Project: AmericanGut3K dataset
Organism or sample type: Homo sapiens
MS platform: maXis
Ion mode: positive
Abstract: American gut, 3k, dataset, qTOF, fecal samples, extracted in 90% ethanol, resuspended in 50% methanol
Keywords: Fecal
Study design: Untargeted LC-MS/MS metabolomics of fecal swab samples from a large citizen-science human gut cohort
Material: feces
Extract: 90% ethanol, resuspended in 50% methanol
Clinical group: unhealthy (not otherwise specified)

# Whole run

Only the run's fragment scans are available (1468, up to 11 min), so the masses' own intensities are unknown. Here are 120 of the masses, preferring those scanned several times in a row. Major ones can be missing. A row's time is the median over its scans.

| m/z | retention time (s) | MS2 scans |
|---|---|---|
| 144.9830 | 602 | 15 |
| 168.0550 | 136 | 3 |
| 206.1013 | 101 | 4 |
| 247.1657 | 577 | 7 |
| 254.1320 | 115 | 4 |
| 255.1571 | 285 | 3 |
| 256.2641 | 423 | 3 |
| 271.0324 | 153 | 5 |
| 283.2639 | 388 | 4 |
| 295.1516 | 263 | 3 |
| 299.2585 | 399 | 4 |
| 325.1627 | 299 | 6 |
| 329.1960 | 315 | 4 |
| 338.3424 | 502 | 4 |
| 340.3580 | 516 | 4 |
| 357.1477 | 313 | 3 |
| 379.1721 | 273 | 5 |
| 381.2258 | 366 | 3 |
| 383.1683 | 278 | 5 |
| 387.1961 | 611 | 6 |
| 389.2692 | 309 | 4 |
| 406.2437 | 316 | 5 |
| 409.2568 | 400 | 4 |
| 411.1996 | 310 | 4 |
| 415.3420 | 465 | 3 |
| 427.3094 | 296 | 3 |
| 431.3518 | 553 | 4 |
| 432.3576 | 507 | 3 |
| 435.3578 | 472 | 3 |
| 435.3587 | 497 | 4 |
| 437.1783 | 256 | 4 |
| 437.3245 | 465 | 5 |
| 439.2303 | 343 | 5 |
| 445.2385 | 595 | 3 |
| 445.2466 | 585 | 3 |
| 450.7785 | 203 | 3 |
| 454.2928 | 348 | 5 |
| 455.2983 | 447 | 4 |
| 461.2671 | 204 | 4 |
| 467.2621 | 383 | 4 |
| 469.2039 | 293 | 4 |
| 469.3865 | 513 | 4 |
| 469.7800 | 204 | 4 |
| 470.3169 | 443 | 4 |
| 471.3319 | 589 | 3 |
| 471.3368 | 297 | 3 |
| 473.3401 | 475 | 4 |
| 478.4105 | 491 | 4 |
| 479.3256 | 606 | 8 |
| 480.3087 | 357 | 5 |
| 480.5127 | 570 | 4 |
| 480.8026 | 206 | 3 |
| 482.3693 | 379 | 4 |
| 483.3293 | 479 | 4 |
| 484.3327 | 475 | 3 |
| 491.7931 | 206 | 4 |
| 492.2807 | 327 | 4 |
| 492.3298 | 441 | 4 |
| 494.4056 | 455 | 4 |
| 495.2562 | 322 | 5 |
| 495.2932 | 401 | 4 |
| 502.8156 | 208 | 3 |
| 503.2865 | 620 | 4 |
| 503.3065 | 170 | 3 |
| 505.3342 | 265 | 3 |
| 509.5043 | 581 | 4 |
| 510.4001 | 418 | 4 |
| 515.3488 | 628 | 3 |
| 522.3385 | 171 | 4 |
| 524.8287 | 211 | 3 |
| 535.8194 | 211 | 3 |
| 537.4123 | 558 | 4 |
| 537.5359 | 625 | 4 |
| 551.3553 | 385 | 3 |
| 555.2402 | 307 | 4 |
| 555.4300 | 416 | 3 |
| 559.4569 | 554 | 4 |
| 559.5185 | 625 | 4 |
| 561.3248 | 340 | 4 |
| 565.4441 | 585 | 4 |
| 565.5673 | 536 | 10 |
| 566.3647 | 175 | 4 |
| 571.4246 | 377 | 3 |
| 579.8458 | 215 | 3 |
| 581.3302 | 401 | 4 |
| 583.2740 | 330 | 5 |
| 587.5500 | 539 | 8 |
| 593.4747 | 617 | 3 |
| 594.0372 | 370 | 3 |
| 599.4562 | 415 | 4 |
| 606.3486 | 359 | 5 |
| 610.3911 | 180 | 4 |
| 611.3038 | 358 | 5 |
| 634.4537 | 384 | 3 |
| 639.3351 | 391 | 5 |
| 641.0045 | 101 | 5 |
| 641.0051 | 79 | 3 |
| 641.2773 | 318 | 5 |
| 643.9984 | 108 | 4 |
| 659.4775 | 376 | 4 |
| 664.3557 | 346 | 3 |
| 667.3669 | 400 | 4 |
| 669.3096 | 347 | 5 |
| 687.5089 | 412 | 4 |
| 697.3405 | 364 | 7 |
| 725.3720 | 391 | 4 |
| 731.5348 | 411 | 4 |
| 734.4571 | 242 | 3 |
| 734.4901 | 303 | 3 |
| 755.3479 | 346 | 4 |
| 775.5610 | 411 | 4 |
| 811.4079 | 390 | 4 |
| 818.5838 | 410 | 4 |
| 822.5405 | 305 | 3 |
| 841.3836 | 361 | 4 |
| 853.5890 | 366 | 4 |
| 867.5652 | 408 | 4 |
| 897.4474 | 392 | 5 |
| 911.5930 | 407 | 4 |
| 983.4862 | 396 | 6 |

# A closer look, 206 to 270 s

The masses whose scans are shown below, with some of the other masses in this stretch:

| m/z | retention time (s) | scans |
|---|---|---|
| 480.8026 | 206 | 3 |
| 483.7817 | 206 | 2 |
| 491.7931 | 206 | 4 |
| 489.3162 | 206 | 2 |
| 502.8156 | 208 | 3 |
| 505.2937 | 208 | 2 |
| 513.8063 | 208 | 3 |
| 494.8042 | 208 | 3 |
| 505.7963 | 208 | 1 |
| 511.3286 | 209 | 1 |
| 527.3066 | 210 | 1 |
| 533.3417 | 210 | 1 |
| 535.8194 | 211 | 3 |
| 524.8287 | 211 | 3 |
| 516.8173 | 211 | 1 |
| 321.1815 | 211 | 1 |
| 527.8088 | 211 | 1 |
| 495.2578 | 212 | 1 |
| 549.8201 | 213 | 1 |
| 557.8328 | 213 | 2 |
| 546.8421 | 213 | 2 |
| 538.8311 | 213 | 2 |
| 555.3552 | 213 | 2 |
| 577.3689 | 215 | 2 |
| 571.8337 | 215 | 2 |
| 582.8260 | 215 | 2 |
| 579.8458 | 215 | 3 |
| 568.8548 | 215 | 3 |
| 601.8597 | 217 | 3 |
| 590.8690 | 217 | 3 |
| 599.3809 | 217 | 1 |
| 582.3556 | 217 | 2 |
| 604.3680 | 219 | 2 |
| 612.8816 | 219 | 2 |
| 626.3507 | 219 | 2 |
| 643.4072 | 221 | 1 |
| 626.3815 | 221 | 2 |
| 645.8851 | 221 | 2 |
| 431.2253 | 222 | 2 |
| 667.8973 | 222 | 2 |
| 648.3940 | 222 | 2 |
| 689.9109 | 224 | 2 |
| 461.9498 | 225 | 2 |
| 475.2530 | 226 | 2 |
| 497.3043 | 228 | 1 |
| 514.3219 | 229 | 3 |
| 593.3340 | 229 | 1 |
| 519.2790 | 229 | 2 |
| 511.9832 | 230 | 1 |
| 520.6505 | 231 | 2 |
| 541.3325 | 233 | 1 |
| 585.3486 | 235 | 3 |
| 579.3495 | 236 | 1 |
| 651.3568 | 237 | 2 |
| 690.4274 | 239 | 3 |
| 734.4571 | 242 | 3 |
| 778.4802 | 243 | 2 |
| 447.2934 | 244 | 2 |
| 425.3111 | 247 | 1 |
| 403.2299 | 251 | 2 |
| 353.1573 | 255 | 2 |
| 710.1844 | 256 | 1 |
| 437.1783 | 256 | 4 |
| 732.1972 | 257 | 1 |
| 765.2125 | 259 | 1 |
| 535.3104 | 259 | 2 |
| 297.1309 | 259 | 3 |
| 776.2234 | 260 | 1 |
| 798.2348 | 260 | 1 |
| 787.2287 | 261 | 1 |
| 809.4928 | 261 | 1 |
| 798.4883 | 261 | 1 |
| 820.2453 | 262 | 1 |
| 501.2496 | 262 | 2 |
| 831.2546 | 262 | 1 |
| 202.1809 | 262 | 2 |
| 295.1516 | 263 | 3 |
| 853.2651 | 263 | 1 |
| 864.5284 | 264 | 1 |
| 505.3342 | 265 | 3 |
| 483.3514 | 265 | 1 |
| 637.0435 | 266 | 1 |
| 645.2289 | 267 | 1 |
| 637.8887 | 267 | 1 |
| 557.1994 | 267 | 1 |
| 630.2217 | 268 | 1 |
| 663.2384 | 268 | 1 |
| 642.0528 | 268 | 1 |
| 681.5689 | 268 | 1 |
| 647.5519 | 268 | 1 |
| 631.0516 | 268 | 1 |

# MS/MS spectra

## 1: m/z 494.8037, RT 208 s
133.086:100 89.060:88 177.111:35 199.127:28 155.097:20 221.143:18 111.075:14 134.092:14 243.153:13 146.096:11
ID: By mass alone: 146.096 C10H12N+, 89.060 C4H9O2+. Commonly read as 89.060 (polyethylene glycol unit), though other structures fit.

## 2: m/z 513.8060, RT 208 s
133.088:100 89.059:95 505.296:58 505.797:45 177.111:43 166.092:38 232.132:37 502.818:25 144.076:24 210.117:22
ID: By mass alone: 144.076 C5H10N3O2+, 89.059 C4H9O2+. Commonly read as 89.059 (polyethylene glycol unit), though other structures fit.

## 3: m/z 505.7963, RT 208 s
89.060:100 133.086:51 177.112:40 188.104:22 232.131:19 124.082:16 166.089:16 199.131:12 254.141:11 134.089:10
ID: By mass alone: 89.060 C4H9O2+. Commonly read as 89.060 (polyethylene glycol unit), though other structures fit.

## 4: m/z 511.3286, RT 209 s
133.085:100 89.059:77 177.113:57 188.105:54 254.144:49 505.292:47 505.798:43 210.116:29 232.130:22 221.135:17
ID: Ion formula probably C28H47O8+. A better scan would help confirm this.

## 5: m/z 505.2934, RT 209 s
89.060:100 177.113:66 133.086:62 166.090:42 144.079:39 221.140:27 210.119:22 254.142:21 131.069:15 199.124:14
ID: By mass alone: 89.060 C4H9O2+. Commonly read as 89.060 (polyethylene glycol unit), though other structures fit.

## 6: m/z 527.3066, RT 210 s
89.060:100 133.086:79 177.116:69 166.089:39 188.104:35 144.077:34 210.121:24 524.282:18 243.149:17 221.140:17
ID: Ion formula probably C24H47O12+. A better scan would help confirm this.
Fragment ions:
- m/z 89.060 C4H9O2+
Possible structures for C24H46O12 [M+H]+ (probability):
- C#COCCOCCOCCOCCOCCOCCOCCOCCOCCOCCOCCO, p=0.11
- C=C(C)C(=O)OCCOCCOCCOCCOCCOCCOCCOCCOCCOCCO, p=0.05
- other, p=0.84

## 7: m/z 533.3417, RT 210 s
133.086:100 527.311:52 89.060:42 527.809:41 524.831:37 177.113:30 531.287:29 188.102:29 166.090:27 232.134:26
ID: By mass alone: 89.060 C4H9O2+. Commonly read as 89.060 (polyethylene glycol unit), though other structures fit.

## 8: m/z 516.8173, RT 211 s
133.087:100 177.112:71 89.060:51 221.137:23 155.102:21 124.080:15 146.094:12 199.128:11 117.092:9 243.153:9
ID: By mass alone: 89.060 C4H9O2+. Commonly read as 89.060 (polyethylene glycol unit), though other structures fit.

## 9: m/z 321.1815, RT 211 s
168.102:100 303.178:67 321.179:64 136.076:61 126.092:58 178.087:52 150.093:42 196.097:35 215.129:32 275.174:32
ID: C17H25N2O4+; most likely C17H24N2O4 as [M+H]+. No structure assigned. A better scan would help confirm this.
Fragment ions:
- m/z 136.076 C8H10NO+
- m/z 168.102 C9H14NO2+
- m/z 178.087 C10H12NO2+
- m/z 196.097 C10H14NO3+
- m/z 215.129 C11H19O4+
- m/z 275.174 C16H23N2O2+
- m/z 321.179 C17H25N2O4+ (precursor)

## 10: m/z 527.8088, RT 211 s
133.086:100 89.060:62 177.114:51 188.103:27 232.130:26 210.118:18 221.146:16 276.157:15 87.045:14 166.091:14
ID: By mass alone: 89.060 C4H9O2+. Commonly read as 89.060 (polyethylene glycol unit), though other structures fit.

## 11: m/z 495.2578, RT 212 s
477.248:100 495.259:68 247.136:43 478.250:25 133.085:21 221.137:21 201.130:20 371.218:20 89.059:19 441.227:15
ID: C26H39O9+; most likely C26H38O9 as [M+H]+. No structure assigned. A better scan would help confirm this.
Fragment ions:
- m/z 89.059 C4H9O2+
- m/z 221.137 C10H21O5+
- m/z 441.227 C26H33O6+
- m/z 477.248 C26H37O8+
- m/z 495.259 C26H39O9+ (precursor)

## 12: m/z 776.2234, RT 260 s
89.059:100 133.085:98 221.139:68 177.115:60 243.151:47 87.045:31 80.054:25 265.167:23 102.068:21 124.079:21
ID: By mass alone: 89.059 C4H9O2+. Commonly read as 89.059 (polyethylene glycol unit), though other structures fit.

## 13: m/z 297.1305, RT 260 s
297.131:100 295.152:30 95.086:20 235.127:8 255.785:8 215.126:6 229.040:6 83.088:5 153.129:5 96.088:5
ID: Composition C13H22NaO6+; not identified further. A better scan would help confirm this.

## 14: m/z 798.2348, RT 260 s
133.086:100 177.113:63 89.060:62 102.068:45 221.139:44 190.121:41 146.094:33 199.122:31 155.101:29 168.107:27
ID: By mass alone: 89.060 C4H9O2+. Commonly read as 89.060 (polyethylene glycol unit), though other structures fit.

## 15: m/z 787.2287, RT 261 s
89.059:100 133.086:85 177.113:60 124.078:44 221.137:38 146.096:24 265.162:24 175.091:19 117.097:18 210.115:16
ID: By mass alone: 146.096 C10H12N+, 89.059 C4H9O2+. Commonly read as 89.059 (polyethylene glycol unit), though other structures fit.

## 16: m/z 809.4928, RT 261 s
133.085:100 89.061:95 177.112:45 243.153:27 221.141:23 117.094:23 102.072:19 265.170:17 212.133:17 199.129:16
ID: By mass alone: 89.061 C4H9O2+. Commonly read as 89.061 (polyethylene glycol unit), though other structures fit.

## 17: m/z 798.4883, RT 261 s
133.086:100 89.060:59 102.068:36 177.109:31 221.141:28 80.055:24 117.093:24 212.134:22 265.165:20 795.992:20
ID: By mass alone: 89.060 C4H9O2+. Commonly read as 89.060 (polyethylene glycol unit), though other structures fit.

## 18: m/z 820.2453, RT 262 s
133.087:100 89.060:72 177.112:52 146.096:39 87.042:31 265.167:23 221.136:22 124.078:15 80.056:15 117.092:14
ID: Ion formula probably C34H46NO22+. A better scan would help confirm this.
Fragment ions:
- m/z 89.060 C4H9O2+
- m/z 177.112 C8H17O4+
- m/z 265.167 C15H23NO3+•

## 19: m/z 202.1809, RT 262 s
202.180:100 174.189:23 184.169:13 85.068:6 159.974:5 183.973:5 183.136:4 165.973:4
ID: Ion formula probably C11H24NO2+.

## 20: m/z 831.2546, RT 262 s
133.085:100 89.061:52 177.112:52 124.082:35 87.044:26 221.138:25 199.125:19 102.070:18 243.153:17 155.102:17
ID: By mass alone: 89.061 C4H9O2+, 87.044 C4H7O2+. Commonly read as 89.061 (polyethylene glycol unit), though other structures fit.

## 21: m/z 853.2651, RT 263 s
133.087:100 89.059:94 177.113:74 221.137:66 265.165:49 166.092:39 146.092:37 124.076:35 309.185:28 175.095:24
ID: By mass alone: 124.076 C7H10NO+, 89.059 C4H9O2+. Commonly read as 89.059 (polyethylene glycol unit), though other structures fit.

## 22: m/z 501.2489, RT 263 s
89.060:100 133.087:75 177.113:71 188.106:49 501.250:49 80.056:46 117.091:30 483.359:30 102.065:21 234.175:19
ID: Ion formula probably C28H37O8+.

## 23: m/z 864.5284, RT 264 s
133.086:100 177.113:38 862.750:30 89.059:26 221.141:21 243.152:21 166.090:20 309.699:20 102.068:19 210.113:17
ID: By mass alone: 89.059 C4H9O2+. Commonly read as 89.059 (polyethylene glycol unit), though other structures fit.

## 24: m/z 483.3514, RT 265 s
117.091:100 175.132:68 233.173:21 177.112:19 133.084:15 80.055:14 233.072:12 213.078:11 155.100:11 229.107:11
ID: Likely PPG (8), CC(O)COC(C)COC(C)COC(C)COC(C)COC(C)COC(C)COC(C)CO (C24H50O9, [M+H]+).
Fragment ions:
- m/z 117.091 C6H13O2+
- m/z 175.132 C9H19O3+
- m/z 177.112 C8H17O4+
- m/z 229.107 C11H17O5+
- m/z 233.173 C12H25O4+
Possible structures for C24H50O9 [M+H]+ (probability):
- PPG (8), CC(O)COC(C)COC(C)COC(C)COC(C)COC(C)COC(C)COC(C)CO, p=0.80
- CC(O)COC(C)COC(C)COC(C)COCC(C)OCC(C)OCC(C)OCC(C)O, p=0.04
- other, p=0.16

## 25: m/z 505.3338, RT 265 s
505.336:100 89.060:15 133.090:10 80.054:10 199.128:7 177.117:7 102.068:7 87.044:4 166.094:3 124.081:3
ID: Appears at about the same time as scan 24, and the two masses fit one molecule, C24H50O9, as [M+H]+ there and [M+Na]+ here. So this ion is probably C24H50NaO9+.

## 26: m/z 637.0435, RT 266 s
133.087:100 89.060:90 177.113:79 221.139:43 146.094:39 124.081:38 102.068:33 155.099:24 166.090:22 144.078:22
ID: By mass alone: 89.060 C4H9O2+. Commonly read as 89.060 (polyethylene glycol unit), though other structures fit.

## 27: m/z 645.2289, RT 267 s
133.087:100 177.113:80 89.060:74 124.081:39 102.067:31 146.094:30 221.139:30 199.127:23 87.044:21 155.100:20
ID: By mass alone: 89.060 C4H9O2+, 87.044 C4H7O2+. Commonly read as 89.060 (polyethylene glycol unit), though other structures fit.

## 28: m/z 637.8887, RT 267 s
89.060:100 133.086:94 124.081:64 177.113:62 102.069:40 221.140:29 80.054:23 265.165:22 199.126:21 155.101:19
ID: By mass alone: 89.060 C4H9O2+. Commonly read as 89.060 (polyethylene glycol unit), though other structures fit.

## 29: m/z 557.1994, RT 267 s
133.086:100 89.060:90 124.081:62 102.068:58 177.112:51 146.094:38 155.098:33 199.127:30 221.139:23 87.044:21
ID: By mass alone: 89.060 C4H9O2+, 87.044 C4H7O2+. Commonly read as 89.060 (polyethylene glycol unit), though other structures fit.

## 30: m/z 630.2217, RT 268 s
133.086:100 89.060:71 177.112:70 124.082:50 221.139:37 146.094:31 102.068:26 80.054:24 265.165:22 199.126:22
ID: By mass alone: 89.060 C4H9O2+. Commonly read as 89.060 (polyethylene glycol unit), though other structures fit.

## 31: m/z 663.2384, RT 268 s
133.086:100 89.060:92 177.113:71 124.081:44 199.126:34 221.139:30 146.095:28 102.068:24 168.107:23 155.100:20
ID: By mass alone: 89.060 C4H9O2+. Commonly read as 89.060 (polyethylene glycol unit), though other structures fit.

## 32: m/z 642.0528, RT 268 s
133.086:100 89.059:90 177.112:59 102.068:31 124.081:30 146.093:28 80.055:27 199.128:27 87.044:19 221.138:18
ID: By mass alone: 89.059 C4H9O2+, 87.044 C4H7O2+. Commonly read as 89.059 (polyethylene glycol unit), though other structures fit.

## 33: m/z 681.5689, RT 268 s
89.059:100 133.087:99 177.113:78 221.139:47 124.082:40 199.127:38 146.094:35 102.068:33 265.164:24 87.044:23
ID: By mass alone: 89.059 C4H9O2+, 87.044 C4H7O2+. Commonly read as 89.059 (polyethylene glycol unit), though other structures fit.

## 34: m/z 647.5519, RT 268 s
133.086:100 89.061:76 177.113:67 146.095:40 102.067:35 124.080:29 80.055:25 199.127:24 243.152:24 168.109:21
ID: By mass alone: 146.095 C10H12N+, 89.061 C4H9O2+. Commonly read as 89.061 (polyethylene glycol unit), though other structures fit.

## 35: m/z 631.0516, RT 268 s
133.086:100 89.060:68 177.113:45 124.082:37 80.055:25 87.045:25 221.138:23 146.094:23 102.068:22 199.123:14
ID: By mass alone: 89.060 C4H9O2+, 87.045 C4H7O2+. Commonly read as 89.060 (polyethylene glycol unit), though other structures fit.

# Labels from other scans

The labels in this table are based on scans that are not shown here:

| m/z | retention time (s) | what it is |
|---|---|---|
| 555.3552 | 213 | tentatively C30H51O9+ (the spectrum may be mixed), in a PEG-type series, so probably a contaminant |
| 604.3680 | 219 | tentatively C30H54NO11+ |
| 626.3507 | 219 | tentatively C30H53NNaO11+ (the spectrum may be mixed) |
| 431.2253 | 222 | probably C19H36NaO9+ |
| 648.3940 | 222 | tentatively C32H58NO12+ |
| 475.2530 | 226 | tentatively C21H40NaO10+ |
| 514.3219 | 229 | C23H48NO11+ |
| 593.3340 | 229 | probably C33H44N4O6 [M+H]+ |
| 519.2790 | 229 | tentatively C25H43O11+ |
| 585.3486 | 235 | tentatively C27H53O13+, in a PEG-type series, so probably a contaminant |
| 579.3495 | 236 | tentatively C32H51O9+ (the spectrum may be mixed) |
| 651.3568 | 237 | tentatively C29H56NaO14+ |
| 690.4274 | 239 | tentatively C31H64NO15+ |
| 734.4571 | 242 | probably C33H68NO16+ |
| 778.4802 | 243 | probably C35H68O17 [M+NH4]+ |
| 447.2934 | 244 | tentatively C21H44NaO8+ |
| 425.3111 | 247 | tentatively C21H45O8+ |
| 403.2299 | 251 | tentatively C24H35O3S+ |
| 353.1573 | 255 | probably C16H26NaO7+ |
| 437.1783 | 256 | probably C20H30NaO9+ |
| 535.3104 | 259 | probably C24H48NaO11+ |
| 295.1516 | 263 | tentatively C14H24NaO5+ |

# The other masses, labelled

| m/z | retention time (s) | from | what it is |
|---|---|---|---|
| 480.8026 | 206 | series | probably a PEG-type polymer or detergent, in a series with steps of C2H4O |
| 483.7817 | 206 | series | probably a PEG-type polymer or detergent, in a series with steps of C2H4O |
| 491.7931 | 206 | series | probably a PEG-type polymer or detergent, in a series with steps of C2H4O |
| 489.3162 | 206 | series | probably a PEG-type polymer or detergent, in a series with steps of C2H4O |
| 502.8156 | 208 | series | probably a PEG-type polymer or detergent, in a series with steps of C2H4O |
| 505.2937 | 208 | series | probably a PEG-type polymer or detergent, in a series with steps of C2H4O |
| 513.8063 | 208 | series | probably a PEG-type polymer or detergent, in a series with steps of C2H4O |
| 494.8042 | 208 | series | probably a PEG-type polymer or detergent, in a series with steps of C2H4O |
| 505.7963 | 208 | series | probably a PEG-type polymer or detergent, in a series with steps of C2H4O |
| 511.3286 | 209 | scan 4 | tentatively C28H47O8+, in a PEG-type series, so probably a contaminant |
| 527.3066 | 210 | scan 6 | tentatively C24H47O12+, in a PEG-type series, so probably a contaminant |
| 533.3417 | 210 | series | probably a PEG-type polymer or detergent, in a series with steps of C2H4O |
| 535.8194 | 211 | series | probably a PEG-type polymer or detergent, in a series with steps of C2H4O |
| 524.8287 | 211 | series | probably a PEG-type polymer or detergent, in a series with steps of C2H4O |
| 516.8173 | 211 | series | probably a PEG-type polymer or detergent, in a series with steps of C2H4O |
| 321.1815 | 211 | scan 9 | probably C17H24N2O4 [M+H]+ |
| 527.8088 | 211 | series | probably a PEG-type polymer or detergent, in a series with steps of C2H4O |
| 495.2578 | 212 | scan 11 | probably C26H38O9 [M+H]+ |
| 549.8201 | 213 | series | probably a PEG-type polymer or detergent, in a series with steps of C2H4O |
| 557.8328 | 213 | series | probably a PEG-type polymer or detergent, in a series with steps of C2H4O |
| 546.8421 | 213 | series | probably a PEG-type polymer or detergent, in a series with steps of C2H4O |
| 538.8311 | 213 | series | probably a PEG-type polymer or detergent, in a series with steps of C2H4O |
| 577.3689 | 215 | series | probably a PEG-type polymer or detergent, in a series with steps of C2H4O |
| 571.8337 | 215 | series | probably a PEG-type polymer or detergent, in a series with steps of C2H4O |
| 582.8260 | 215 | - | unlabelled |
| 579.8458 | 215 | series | probably a PEG-type polymer or detergent, in a series with steps of C2H4O |
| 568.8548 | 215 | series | probably a PEG-type polymer or detergent, in a series with steps of C2H4O |
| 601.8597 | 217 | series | probably a PEG-type polymer or detergent, in a series with steps of C2H4O |
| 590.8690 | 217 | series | probably a PEG-type polymer or detergent, in a series with steps of C2H4O |
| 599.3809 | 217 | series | probably a PEG-type polymer or detergent, in a series with steps of C2H4O |
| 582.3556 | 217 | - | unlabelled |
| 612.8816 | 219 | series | probably a PEG-type polymer or detergent, in a series with steps of C2H4O |
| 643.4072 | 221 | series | probably a PEG-type polymer or detergent, in a series with steps of C2H4O |
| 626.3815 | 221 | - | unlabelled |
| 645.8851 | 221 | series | probably a PEG-type polymer or detergent, in a series with steps of C2H4O |
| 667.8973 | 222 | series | probably a PEG-type polymer or detergent, in a series with steps of C2H4O |
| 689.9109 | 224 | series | probably a PEG-type polymer or detergent, in a series with steps of C2H4O |
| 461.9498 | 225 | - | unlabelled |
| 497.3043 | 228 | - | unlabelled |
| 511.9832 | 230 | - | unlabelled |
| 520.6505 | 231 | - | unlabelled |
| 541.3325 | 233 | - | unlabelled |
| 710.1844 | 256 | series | probably a PEG-type polymer or detergent, in a series with steps of C2H4O |
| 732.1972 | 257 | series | probably a PEG-type polymer or detergent, in a series with steps of C2H4O |
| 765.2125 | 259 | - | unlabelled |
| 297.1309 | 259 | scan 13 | probably C13H22NaO6+ |
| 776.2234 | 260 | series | probably a PEG-type polymer or detergent, in a series with steps of C2H4O |
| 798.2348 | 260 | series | probably a PEG-type polymer or detergent, in a series with steps of C2H4O |
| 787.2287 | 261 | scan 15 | unlabelled |
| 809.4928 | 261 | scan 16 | unlabelled |
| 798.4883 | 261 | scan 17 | unlabelled |
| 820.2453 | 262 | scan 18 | tentatively C34H46NO22+, in a PEG-type series, so probably a contaminant |
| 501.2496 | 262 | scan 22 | tentatively C28H37O8+ |
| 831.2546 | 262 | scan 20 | unlabelled |
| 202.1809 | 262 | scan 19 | tentatively C11H24NO2+ |
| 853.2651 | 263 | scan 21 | unlabelled |
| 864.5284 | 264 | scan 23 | unlabelled |
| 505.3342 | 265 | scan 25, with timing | probably [M+Na]+ of the molecule that gives 483.3514 (likely PPG (8)), usually a lab contaminant |
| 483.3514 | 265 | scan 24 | likely PPG (8), C24H50O9 [M+H]+, usually a lab contaminant |
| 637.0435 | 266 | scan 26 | unlabelled |
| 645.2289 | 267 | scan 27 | unlabelled |
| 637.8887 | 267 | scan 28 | unlabelled |
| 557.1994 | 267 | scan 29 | unlabelled |
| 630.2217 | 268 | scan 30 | unlabelled |
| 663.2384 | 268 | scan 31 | unlabelled |
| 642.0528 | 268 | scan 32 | unlabelled |
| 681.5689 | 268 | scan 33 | unlabelled |
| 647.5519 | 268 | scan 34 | unlabelled |
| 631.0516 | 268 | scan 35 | unlabelled |

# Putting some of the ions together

- At 265 s, 2 masses probably come from one molecule, likely PPG (8) (C24H50O9), usually a lab contaminant: 483.3514 [M+H]+ and 505.3342 [M+Na]+.